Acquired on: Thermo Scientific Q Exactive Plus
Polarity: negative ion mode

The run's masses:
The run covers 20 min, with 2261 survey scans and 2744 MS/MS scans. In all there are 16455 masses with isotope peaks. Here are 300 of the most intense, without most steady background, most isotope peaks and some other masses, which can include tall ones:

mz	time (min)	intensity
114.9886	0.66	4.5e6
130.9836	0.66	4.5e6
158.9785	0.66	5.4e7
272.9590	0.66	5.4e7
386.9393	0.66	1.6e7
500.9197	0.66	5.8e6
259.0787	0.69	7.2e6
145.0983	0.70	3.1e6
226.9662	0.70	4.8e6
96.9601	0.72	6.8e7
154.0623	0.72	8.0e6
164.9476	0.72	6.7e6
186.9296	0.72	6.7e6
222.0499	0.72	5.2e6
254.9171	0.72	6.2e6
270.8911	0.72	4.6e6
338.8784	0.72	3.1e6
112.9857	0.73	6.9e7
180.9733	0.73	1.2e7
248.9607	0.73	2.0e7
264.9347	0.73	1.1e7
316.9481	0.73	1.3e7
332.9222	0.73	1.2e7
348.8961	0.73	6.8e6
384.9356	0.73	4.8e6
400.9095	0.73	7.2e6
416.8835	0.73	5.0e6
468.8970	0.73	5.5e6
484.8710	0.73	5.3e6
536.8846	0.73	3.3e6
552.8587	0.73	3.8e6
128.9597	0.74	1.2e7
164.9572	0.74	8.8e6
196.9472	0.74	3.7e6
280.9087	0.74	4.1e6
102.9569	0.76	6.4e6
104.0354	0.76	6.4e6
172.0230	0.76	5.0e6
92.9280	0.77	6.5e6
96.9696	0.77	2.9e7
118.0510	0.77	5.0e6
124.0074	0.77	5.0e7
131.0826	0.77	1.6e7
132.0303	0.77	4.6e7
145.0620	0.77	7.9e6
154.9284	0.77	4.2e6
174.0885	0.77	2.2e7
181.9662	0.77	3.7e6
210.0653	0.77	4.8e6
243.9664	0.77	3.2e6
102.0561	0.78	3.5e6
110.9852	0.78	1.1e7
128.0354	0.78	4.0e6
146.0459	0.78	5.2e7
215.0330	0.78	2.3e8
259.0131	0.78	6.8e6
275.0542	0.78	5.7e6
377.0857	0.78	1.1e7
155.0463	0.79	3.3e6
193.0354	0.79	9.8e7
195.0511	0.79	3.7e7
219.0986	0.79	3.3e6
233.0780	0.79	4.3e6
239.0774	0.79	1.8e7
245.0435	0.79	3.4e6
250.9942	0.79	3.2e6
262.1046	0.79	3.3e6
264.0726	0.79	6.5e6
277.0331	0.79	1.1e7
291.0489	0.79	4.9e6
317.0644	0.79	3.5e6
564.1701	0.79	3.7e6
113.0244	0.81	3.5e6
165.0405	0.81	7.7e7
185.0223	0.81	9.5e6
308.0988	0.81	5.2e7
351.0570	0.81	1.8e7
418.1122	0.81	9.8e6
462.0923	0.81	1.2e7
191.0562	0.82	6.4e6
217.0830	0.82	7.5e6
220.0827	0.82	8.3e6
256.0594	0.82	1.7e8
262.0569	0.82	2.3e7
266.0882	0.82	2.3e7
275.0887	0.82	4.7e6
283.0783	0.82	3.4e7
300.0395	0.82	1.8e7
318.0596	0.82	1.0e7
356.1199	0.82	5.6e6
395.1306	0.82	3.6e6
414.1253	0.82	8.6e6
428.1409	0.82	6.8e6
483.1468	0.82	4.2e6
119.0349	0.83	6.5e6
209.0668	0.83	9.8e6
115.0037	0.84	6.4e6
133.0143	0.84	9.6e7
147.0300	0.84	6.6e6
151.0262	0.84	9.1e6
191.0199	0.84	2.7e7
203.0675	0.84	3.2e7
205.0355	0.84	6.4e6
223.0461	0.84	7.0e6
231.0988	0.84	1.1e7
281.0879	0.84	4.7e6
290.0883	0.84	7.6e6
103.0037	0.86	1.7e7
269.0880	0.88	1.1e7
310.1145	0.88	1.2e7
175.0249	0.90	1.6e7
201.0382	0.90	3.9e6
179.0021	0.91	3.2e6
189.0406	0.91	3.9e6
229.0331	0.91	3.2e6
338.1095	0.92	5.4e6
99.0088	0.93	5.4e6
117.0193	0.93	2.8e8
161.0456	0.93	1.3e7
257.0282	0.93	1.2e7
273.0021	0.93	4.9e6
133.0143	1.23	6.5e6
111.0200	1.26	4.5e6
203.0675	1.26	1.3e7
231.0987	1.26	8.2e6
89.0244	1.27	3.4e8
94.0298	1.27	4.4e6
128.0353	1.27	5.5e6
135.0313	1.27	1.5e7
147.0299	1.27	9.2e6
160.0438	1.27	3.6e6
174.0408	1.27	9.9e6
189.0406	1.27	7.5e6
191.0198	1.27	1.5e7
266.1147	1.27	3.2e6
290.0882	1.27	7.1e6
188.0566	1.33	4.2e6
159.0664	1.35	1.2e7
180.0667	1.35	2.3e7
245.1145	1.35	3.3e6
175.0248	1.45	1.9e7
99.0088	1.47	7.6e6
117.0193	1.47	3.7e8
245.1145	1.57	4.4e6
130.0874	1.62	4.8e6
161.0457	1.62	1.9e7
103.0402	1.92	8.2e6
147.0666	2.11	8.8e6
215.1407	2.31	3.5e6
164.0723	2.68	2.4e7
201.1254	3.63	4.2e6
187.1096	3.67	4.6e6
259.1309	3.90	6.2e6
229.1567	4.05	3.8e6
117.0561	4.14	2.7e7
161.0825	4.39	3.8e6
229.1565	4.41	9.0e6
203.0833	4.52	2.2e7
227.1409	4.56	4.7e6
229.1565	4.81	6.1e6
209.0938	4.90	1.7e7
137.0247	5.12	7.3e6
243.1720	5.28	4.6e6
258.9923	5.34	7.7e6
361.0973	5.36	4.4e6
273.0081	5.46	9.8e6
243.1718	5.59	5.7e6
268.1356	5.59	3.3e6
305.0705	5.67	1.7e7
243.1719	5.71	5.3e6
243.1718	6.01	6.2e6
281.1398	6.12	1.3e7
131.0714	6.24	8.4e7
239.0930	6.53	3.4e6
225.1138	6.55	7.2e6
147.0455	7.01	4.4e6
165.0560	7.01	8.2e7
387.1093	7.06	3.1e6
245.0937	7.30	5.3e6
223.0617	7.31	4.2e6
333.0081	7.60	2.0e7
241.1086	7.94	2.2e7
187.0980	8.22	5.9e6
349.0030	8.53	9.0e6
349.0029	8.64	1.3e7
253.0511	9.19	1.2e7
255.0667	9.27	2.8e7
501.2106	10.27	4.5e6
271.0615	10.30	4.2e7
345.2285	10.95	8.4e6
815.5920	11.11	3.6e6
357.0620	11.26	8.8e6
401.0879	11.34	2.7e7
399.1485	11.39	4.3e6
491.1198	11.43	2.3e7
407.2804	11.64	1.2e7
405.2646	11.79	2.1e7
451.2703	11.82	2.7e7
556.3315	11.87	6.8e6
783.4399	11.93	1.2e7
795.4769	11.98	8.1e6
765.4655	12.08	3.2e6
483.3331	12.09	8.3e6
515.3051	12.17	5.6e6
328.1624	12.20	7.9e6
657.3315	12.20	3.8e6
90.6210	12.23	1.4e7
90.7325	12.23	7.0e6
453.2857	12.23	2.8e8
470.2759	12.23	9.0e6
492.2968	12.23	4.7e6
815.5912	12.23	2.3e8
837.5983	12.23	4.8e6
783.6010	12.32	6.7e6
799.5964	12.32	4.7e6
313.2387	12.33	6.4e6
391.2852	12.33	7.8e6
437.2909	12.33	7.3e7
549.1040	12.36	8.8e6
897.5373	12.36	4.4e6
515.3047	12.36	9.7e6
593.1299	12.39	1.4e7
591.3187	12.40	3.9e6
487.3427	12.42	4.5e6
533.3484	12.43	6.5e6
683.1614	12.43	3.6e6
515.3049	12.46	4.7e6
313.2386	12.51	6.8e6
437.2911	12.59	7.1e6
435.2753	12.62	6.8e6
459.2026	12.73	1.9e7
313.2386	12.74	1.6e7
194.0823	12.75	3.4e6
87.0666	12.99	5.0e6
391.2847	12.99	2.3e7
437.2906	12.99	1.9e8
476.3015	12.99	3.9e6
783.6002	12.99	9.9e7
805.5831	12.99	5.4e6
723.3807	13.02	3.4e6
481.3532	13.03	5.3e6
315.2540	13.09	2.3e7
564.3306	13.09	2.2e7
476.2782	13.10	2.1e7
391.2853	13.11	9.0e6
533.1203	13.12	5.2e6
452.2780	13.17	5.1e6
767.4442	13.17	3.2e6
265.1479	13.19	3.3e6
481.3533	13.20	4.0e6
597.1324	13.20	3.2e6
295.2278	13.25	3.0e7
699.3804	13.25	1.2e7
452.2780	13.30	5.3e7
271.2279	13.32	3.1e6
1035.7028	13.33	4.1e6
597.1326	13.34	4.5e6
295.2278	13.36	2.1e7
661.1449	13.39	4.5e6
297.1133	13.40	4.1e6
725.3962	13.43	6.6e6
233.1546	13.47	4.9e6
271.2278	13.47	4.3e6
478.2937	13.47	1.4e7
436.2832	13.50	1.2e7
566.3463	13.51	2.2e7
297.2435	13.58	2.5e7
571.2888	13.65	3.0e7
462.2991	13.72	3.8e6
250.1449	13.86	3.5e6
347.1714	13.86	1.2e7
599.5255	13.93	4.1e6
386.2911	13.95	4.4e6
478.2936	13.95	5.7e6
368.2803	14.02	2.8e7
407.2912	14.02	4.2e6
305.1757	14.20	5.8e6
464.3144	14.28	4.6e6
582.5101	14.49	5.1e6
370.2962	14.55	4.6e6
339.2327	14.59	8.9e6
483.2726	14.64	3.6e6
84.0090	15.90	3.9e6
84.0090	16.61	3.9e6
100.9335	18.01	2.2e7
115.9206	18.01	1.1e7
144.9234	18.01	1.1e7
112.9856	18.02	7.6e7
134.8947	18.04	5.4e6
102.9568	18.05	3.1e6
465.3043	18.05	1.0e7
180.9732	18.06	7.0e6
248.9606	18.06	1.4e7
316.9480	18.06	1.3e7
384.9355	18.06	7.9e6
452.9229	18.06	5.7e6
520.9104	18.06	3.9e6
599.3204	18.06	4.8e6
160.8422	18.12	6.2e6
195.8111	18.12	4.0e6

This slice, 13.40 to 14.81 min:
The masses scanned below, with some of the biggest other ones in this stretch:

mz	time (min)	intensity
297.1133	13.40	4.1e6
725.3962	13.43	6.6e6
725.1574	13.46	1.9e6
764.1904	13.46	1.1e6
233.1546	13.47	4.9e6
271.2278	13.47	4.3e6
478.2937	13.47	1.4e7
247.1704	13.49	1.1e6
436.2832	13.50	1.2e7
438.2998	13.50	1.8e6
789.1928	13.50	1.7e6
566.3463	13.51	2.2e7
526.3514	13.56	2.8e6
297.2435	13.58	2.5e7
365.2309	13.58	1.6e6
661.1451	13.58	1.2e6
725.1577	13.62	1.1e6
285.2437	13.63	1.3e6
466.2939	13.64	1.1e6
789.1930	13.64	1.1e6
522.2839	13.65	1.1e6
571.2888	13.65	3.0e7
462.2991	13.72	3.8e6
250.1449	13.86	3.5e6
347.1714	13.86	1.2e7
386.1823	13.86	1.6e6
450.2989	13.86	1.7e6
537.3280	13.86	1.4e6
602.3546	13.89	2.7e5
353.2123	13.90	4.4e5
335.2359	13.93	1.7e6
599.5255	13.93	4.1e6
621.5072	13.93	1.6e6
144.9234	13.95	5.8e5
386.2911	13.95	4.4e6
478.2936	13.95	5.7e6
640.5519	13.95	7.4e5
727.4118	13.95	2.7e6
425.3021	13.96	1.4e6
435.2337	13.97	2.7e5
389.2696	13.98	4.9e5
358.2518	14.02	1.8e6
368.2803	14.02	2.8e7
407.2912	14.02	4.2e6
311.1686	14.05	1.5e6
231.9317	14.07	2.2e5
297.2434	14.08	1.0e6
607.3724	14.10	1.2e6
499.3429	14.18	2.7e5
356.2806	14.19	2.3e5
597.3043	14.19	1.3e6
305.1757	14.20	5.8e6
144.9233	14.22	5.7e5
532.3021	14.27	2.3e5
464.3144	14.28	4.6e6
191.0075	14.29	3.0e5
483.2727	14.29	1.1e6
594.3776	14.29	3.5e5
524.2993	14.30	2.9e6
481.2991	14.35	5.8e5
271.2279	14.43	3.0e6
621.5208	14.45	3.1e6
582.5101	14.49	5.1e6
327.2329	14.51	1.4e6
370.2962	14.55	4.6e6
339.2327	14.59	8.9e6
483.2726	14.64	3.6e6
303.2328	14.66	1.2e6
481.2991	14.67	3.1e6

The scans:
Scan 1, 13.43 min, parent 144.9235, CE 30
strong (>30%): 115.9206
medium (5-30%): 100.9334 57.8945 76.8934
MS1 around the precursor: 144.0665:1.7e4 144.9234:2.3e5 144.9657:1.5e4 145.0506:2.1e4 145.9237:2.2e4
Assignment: Reads as inorganic or metal-containing ion. (p = 0.65)

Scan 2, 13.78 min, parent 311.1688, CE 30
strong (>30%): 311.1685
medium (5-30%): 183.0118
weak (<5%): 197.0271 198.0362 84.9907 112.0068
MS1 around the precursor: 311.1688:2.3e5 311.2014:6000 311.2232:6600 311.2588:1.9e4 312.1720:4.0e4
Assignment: [M-H]- of C17H28O3S; a weak lead is 4-undecan-3-ylbenzenesulfonic acid, CCCCCCCCC(CC)c1ccc(S(=O)(=O)O)cc1 or something close to it. (p = 0.51).
Chance of each structure for C17H28O3S [M-H]-: 4-undecan-3-ylbenzenesulfonic acid, CCCCCCCCC(CC)c1ccc(S(=O)(=O)O)cc1: 0.37 | C11-LAS, CCCCCCC(CCCC)c1ccc(S(=O)(=O)O)cc1: 0.09 | other: 0.54
Peak assignments: 183.0118 C8H7O3S- | 197.0271 C9H9O3S- | 198.0362 C9H10O3S-• | 311.1685 precursor

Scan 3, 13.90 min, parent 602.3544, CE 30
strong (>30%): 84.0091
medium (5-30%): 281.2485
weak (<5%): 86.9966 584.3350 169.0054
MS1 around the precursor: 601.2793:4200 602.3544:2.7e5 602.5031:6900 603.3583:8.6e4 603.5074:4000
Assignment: Tentative composition C30H52NO11-. This ion alone may not settle the call. (p = 0.56).
Peak assignments: 84.0091 C3H2NO2- | 281.2485 C18H33O2-

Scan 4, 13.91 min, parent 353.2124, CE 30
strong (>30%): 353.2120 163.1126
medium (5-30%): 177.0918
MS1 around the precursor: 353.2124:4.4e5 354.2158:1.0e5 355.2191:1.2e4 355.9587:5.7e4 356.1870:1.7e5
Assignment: Likely formula C23H30O3 ([M-H]-, ion C23H29O3-). (p = 1.00). Class: Benzene and substituted derivatives.
Chance of each structure for C23H30O3 [M-H]-: Cc1cc(Cc2cc(C)cc(C(C)(C)C=O)c2O)c(O)c(C(C)(C)C)c1 (in silico): 0.10 | Cc1cc(C(C)(C)C)cc(Cc2cc(C(C)(C)C)cc(C=O)c2O)c1O: 0.09 | Cc1cc(Cc2cc(C=O)cc(C(C)(C)C)c2O)c(O)c(C(C)(C)C)c1 (in silico): 0.04 | bis(3-tert-butyl-2-hydroxy-5-methylphenyl)methanone, Cc1cc(C(=O)c2cc(C)cc(C(C)(C)C)c2O)c(O)c(C(C)(C)C)c1: 0.03 | other: 0.74
Peak assignments: 163.1126 C11H15O- | 177.0918 C11H13O2- | 353.2120 precursor

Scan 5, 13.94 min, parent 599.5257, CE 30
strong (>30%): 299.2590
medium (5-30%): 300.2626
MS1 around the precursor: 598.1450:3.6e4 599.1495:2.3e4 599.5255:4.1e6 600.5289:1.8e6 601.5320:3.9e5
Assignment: Ion formula C36H71O6-; adduct and structure open. (p = 0.99).
Peak assignments: 299.2590 C18H35O3-

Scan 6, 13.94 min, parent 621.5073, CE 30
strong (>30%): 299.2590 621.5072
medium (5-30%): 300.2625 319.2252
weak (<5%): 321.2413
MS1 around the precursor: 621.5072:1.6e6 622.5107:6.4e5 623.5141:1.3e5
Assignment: Ion formula C36H70NaO6-; adduct and structure open. This ion alone may not settle the call. (p = 0.97).
Peak assignments: 299.2590 C18H35O3- | 319.2252 C18H32NaO3- | 321.2413 C18H34NaO3- | 621.5072 precursor

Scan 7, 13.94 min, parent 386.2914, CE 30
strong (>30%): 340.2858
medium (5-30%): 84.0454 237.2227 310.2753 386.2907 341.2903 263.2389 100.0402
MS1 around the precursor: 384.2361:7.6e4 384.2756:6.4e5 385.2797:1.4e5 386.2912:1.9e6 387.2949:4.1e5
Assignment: Ion formula C21H40NO5-; adduct and structure open. (p = 1.00). Class: Sphingolipids.
Peak assignments: 84.0454 C4H6NO- | 100.0402 C4H6NO2- | 237.2227 C16H29O- | 263.2389 C18H31O- | 310.2753 C19H36NO2- loss of C2H4O3 | 340.2858 C20H38NO3- loss of CH2O2 | 386.2907 precursor

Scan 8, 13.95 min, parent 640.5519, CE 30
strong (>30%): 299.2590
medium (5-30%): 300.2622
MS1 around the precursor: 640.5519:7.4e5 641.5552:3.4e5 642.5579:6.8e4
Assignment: Tentative composition C38H74NO6-. (p = 0.52).
Peak assignments: 299.2590 C18H35O3-

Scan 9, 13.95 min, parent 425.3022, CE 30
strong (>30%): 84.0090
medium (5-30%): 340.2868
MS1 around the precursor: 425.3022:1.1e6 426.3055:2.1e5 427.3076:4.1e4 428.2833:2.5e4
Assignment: Tentative formulas, best first: C23H41N2O5-, score 0.88. If right, neutral C23H42N2O5, [M-H]-. If C23H41N2O5-: assigned ions: 340.2868 C20H38NO3-, 84.0090 C3H2NO2-. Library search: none.

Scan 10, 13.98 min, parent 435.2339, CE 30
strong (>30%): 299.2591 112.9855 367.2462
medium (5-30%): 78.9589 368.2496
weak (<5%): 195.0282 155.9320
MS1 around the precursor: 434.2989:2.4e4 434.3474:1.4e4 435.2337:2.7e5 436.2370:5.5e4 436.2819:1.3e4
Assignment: Tentative composition C21H38O7P-. What was isolated is the M+2 isotope of that ion.

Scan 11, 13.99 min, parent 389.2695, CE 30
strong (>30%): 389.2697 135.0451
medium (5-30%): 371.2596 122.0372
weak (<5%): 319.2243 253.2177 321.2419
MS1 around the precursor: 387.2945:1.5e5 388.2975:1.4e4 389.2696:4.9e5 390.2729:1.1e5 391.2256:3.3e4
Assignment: Likely formula C24H38O4 ([M-H]-, ion C24H37O4-). (p = 0.99).
Chance of each structure for C24H38O4 [M-H]-: Cc1cc(O)cc2c1OC(C)(CCCC(C)CCCC(C)CCC(=O)O)CC2 (in silico): 0.19 | other: 0.81
Peak assignments: 122.0372 C7H6O2-• | 135.0451 C8H7O2- | 253.2177 C16H29O2- | 321.2419 C20H33O3- loss of C4H4O | 371.2596 C24H35O3- loss of H2O | 389.2697 precursor

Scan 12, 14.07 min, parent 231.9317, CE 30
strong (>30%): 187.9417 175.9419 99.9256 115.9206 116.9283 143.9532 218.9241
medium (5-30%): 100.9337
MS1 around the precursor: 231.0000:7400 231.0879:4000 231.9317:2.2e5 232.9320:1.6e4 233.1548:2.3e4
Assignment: Reads as inorganic or metal-containing ion. (p = 0.80)

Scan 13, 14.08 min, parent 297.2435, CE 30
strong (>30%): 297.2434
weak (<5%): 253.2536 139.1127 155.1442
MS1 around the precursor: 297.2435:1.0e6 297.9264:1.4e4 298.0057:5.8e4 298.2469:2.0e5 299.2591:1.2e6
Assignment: Ion formula C18H33O3-; adduct and structure open. (p = 1.00).
Peak assignments: 139.1127 C9H15O- | 155.1442 C10H19O- | 253.2536 C17H33O- loss of CO2 | 297.2434 precursor

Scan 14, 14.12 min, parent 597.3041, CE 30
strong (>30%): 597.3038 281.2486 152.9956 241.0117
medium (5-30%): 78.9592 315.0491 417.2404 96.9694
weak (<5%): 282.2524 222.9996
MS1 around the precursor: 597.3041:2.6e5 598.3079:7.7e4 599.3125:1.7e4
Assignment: lysophosphatidylinositol; LPI 18:1; C27H51O12P; [M-H]-.
Peak assignments: 78.9592 O3P- | 96.9694 H2O4P- | 152.9956 C3H6O5P- | 241.0117 C6H10O8P- | 281.2486 C18H33O2- | 315.0491 C9H16O10P- | 417.2404 C21H38O6P- | 597.3038 precursor

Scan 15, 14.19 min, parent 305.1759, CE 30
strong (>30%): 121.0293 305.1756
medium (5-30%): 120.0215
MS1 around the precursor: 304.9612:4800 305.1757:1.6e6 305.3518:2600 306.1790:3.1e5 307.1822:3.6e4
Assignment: Likely formula C18H26O4 ([M-H]-, ion C18H25O4-). (p = 0.98). Class: Benzene and substituted derivatives.
Chance of each structure for C18H26O4 [M-H]-: 4-(8-methylnonoxycarbonyl)benzoic acid, CC(C)CCCCCCCOC(=O)c1ccc(C(=O)O)cc1: 0.10 | 4-(2-propylheptoxycarbonyl)benzoic acid, CCCCCC(CCC)COC(=O)c1ccc(C(=O)O)cc1: 0.05 | other: 0.85
Peak assignments: 121.0293 C7H5O2- | 305.1756 precursor

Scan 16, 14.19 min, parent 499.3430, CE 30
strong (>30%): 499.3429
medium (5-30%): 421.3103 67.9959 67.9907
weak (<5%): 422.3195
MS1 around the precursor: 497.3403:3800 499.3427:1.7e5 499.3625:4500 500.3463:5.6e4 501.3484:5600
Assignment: Ion formula C31H47O5-; adduct and structure open. (p = 0.91).
Peak assignments: 67.9907 C3O2-• | 421.3103 C29H41O2- loss of C2H6O3 | 422.3195 C29H42O2-• | 499.3429 precursor

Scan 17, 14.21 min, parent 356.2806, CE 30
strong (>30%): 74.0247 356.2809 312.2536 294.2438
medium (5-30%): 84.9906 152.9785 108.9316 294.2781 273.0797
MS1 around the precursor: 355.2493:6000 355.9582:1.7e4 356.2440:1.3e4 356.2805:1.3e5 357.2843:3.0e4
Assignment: [M-H]- of C20H39NO4; probably Thr-C16:0, CCCCCCCCCCCCCCCC(=O)NC(C(=O)O)C(C)O or a near isomer. (p = 0.81). Class: Carboxylic acids and derivatives.
Peak assignments: 74.0247 C2H4NO2- | 294.2438 C18H32NO2- loss of C2H6O2 | 312.2536 C18H34NO3- loss of C2H4O | 356.2809 precursor

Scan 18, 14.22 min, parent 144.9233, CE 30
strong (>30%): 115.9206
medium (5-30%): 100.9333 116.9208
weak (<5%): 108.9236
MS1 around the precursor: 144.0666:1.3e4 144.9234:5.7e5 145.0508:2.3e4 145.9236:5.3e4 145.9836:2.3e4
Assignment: Likely iron adduct ion: FeC2HO4-. A better scan would help confirm this. (p = 0.94)

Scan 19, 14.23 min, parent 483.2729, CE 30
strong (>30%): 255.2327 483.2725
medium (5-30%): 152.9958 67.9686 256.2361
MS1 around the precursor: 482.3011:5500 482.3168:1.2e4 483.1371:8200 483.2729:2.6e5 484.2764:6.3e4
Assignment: lysophosphatidylglycerol; LPG 16:0; C22H45O9P; [M-H]-.
Peak assignments: 152.9958 C3H6O5P- | 255.2327 C16H31O2- | 483.2725 precursor

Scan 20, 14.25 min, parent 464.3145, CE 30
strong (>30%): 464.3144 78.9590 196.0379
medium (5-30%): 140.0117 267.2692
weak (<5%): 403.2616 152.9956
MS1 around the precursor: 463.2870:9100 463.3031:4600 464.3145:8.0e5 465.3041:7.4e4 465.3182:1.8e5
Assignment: Ion formula C23H47NO6P-; adduct and structure open. (p = 1.00). Class: Glycerophospholipids.
Peak assignments: 78.9590 O3P- | 140.0117 C2H7NO4P- | 152.9956 C3H6O5P- | 196.0379 C5H11NO5P- | 267.2692 C18H35O- | 403.2616 C21H40O5P- loss of C2H7NO | 464.3144 precursor

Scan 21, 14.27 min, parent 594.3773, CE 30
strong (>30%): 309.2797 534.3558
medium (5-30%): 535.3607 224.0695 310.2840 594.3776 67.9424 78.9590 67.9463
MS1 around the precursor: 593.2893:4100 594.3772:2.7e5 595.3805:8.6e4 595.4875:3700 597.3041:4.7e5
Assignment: Lipid: LPC 20:1 (C28H56NO7P, [M+HCOO]-).
Peak assignments: 78.9590 O3P- | 224.0695 C7H15NO5P- | 309.2797 C20H37O2- | 534.3558 C27H53NO7P- loss of C2H4O2 | 594.3776 precursor

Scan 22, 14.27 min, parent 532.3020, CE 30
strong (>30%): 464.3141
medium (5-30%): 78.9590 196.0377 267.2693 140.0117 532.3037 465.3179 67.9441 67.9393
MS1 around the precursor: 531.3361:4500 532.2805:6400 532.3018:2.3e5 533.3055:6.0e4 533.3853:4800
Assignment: Probably LPE O-18:1, C23H48NO6P, as [M-H+HCOONa]-. This ion alone may not settle the call. (p = 0.71).
Peak assignments: 78.9590 O3P- | 267.2693 C18H35O- | 532.3037 precursor

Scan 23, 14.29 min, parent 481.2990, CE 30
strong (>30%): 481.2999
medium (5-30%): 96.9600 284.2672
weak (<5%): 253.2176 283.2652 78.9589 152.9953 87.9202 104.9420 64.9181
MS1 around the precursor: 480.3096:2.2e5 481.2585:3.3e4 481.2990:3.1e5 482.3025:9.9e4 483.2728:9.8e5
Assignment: Likely formula C27H46O5S ([M-H]-, ion C27H45O5S-). (p = 0.85). Class: Steroids and steroid derivatives. A better scan would help confirm this.
Chance of each structure for C27H46O5S [M-H]-: larsucosterol, CC(CCCC(C)(C)O)C1CCC2C3CC=C4CC(OS(=O)(=O)O)CCC4(C)C3CCC12C: 0.35 | hydroxycholesterol 24-sulfate, CC(C)C(CCC(C)C1CCC2C3CC=C4CC(O)CCC4(C)C3CCC12C)OS(=O)(=O)O: 0.06 | hydroxycholesterol 3-sulfate, CC(C)C(O)CCC(C)C1CCC2C3CC=C4CC(OS(=O)(=O)O)CCC4(C)C3CCC12C: 0.04 | other: 0.55
Peak assignments: 96.9600 HO4S- | 253.2176 C16H29O2- | 283.2652 C18H35O2- | 481.2999 precursor

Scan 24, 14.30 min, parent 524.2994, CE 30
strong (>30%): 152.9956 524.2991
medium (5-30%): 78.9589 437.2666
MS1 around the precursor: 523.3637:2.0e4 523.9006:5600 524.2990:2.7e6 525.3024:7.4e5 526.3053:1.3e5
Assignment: Lipid LPS 18:0 (C24H48NO9P, [M-H]-), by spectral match. Belongs to lysophosphatidylserine.
Peak assignments: 78.9589 O3P- | 152.9956 C3H6O5P- | 437.2666 C21H42O7P- loss of C3H5NO2 | 524.2991 precursor

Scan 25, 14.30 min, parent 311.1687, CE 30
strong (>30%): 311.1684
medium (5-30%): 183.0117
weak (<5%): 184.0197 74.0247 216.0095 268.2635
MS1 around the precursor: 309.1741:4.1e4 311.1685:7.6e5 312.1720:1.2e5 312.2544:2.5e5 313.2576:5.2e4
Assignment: Likely formula C17H28O3S ([M-H]-, ion C17H27O3S-). (p = 0.75). Class: Benzene and substituted derivatives.
Chance of each structure for C17H28O3S [M-H]-: 4-undecan-2-ylbenzenesulfonic acid, CCCCCCCCCC(C)c1ccc(S(=O)(=O)O)cc1: 0.28 | 4-undecylbenzenesulfonic acid, CCCCCCCCCCCc1ccc(S(=O)(=O)O)cc1: 0.11 | 4-undecan-3-ylbenzenesulfonic acid, CCCCCCCCC(CC)c1ccc(S(=O)(=O)O)cc1: 0.09 | C11-LAS, CCCCCCC(CCCC)c1ccc(S(=O)(=O)O)cc1: 0.05 | 4-(7-methyldecan-2-yl)benzenesulfonic acid, CCCC(C)CCCCC(C)c1ccc(S(=O)(=O)O)cc1: 0.04 | other: 0.43
Peak assignments: 183.0117 C8H7O3S- | 184.0197 C8H8O3S-• | 311.1684 precursor

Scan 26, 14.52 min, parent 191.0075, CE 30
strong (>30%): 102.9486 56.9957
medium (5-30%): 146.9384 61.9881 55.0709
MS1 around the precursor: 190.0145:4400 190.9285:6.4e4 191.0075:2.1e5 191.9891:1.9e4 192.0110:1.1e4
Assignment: Tentative composition C6H4N2NaO4-. This ion alone may not settle the call. Much of the strong signal is not assigned to this ion.

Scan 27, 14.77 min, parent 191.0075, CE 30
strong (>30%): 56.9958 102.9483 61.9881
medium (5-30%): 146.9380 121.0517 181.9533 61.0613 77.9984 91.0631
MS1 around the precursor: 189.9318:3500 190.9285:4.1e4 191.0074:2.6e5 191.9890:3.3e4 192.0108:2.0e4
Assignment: Tentative composition C6H4N2NaO4-. This ion alone may not settle the call.

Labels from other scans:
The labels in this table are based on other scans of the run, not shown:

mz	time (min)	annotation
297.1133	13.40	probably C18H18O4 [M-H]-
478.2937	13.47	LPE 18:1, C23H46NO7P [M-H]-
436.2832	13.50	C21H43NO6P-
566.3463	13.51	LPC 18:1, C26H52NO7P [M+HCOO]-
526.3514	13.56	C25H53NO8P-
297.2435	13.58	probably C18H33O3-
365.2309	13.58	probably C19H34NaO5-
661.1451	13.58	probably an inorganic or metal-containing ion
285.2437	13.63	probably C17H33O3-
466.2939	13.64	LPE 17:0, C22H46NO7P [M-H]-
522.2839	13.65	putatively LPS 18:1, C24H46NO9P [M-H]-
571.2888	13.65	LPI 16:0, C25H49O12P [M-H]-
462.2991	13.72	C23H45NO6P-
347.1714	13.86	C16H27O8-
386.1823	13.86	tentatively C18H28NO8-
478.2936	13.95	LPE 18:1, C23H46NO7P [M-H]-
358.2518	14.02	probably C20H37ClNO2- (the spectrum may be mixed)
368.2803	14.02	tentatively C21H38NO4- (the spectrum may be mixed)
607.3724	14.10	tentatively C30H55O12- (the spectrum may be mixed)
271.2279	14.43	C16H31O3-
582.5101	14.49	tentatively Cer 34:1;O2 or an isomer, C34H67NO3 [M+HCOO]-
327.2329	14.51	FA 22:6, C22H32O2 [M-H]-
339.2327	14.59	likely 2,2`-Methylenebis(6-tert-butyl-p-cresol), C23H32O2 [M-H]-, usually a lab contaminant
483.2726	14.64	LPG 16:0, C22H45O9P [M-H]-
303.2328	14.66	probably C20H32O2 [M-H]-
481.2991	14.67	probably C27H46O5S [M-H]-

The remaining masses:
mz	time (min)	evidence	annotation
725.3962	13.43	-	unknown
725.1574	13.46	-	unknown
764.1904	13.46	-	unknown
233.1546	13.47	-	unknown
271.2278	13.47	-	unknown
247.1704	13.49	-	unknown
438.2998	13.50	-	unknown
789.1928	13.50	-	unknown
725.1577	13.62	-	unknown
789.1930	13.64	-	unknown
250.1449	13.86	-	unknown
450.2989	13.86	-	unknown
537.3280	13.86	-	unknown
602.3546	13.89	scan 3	tentatively C30H52NO11-
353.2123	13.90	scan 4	probably C23H30O3 [M-H]-
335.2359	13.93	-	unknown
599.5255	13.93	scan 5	C36H71O6-
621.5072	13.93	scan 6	probably C36H70NaO6-
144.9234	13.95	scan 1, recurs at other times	probably an inorganic or metal-containing ion (perhaps background, or a peak's tail)
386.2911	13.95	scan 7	C21H40NO5-
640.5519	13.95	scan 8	tentatively C38H74NO6-
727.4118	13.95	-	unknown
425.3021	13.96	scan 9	unknown
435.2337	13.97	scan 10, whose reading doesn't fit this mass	unknown
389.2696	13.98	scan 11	probably C24H38O4 [M-H]-
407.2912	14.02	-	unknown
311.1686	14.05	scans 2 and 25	tentatively 4-undecan-3-ylbenzenesulfonic acid or an isomer, C17H28O3S [M-H]-, usually a lab contaminant
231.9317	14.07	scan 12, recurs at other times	probably an inorganic or metal-containing ion (perhaps background, or a peak's tail)
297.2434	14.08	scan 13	C18H33O3-
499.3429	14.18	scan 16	C31H47O5-
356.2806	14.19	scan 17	likely Thr-C16:0 or an isomer, C20H39NO4 [M-H]-
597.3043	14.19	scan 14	LPI 18:1, C27H51O12P [M-H]-
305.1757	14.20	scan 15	probably C18H26O4 [M-H]-
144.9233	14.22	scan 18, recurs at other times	probably an iron adduct ion (perhaps background, or a peak's tail)
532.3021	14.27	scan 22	likely LPE O-18:1, C23H48NO6P [M-H+HCOONa]-
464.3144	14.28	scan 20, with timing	probably [M-H]- of the molecule that gives 532.3021 (likely LPE O-18:1)
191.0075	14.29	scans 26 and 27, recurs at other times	tentatively C6H4N2NaO4- (the spectrum may be mixed) (perhaps background, or a peak's tail)
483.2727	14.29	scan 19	LPG 16:0, C22H45O9P [M-H]-
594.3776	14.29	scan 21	LPC 20:1, C28H56NO7P [M+HCOO]-
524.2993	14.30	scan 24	putatively LPS 18:0, C24H48NO9P [M-H]-
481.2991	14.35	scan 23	probably C27H46O5S [M-H]-
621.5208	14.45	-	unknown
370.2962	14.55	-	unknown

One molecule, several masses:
- At 14.27 min, 2 masses probably come from one molecule, likely LPE O-18:1 (C23H48NO6P): 532.3021 [M-H+HCOONa]- and 464.3144 [M-H]-.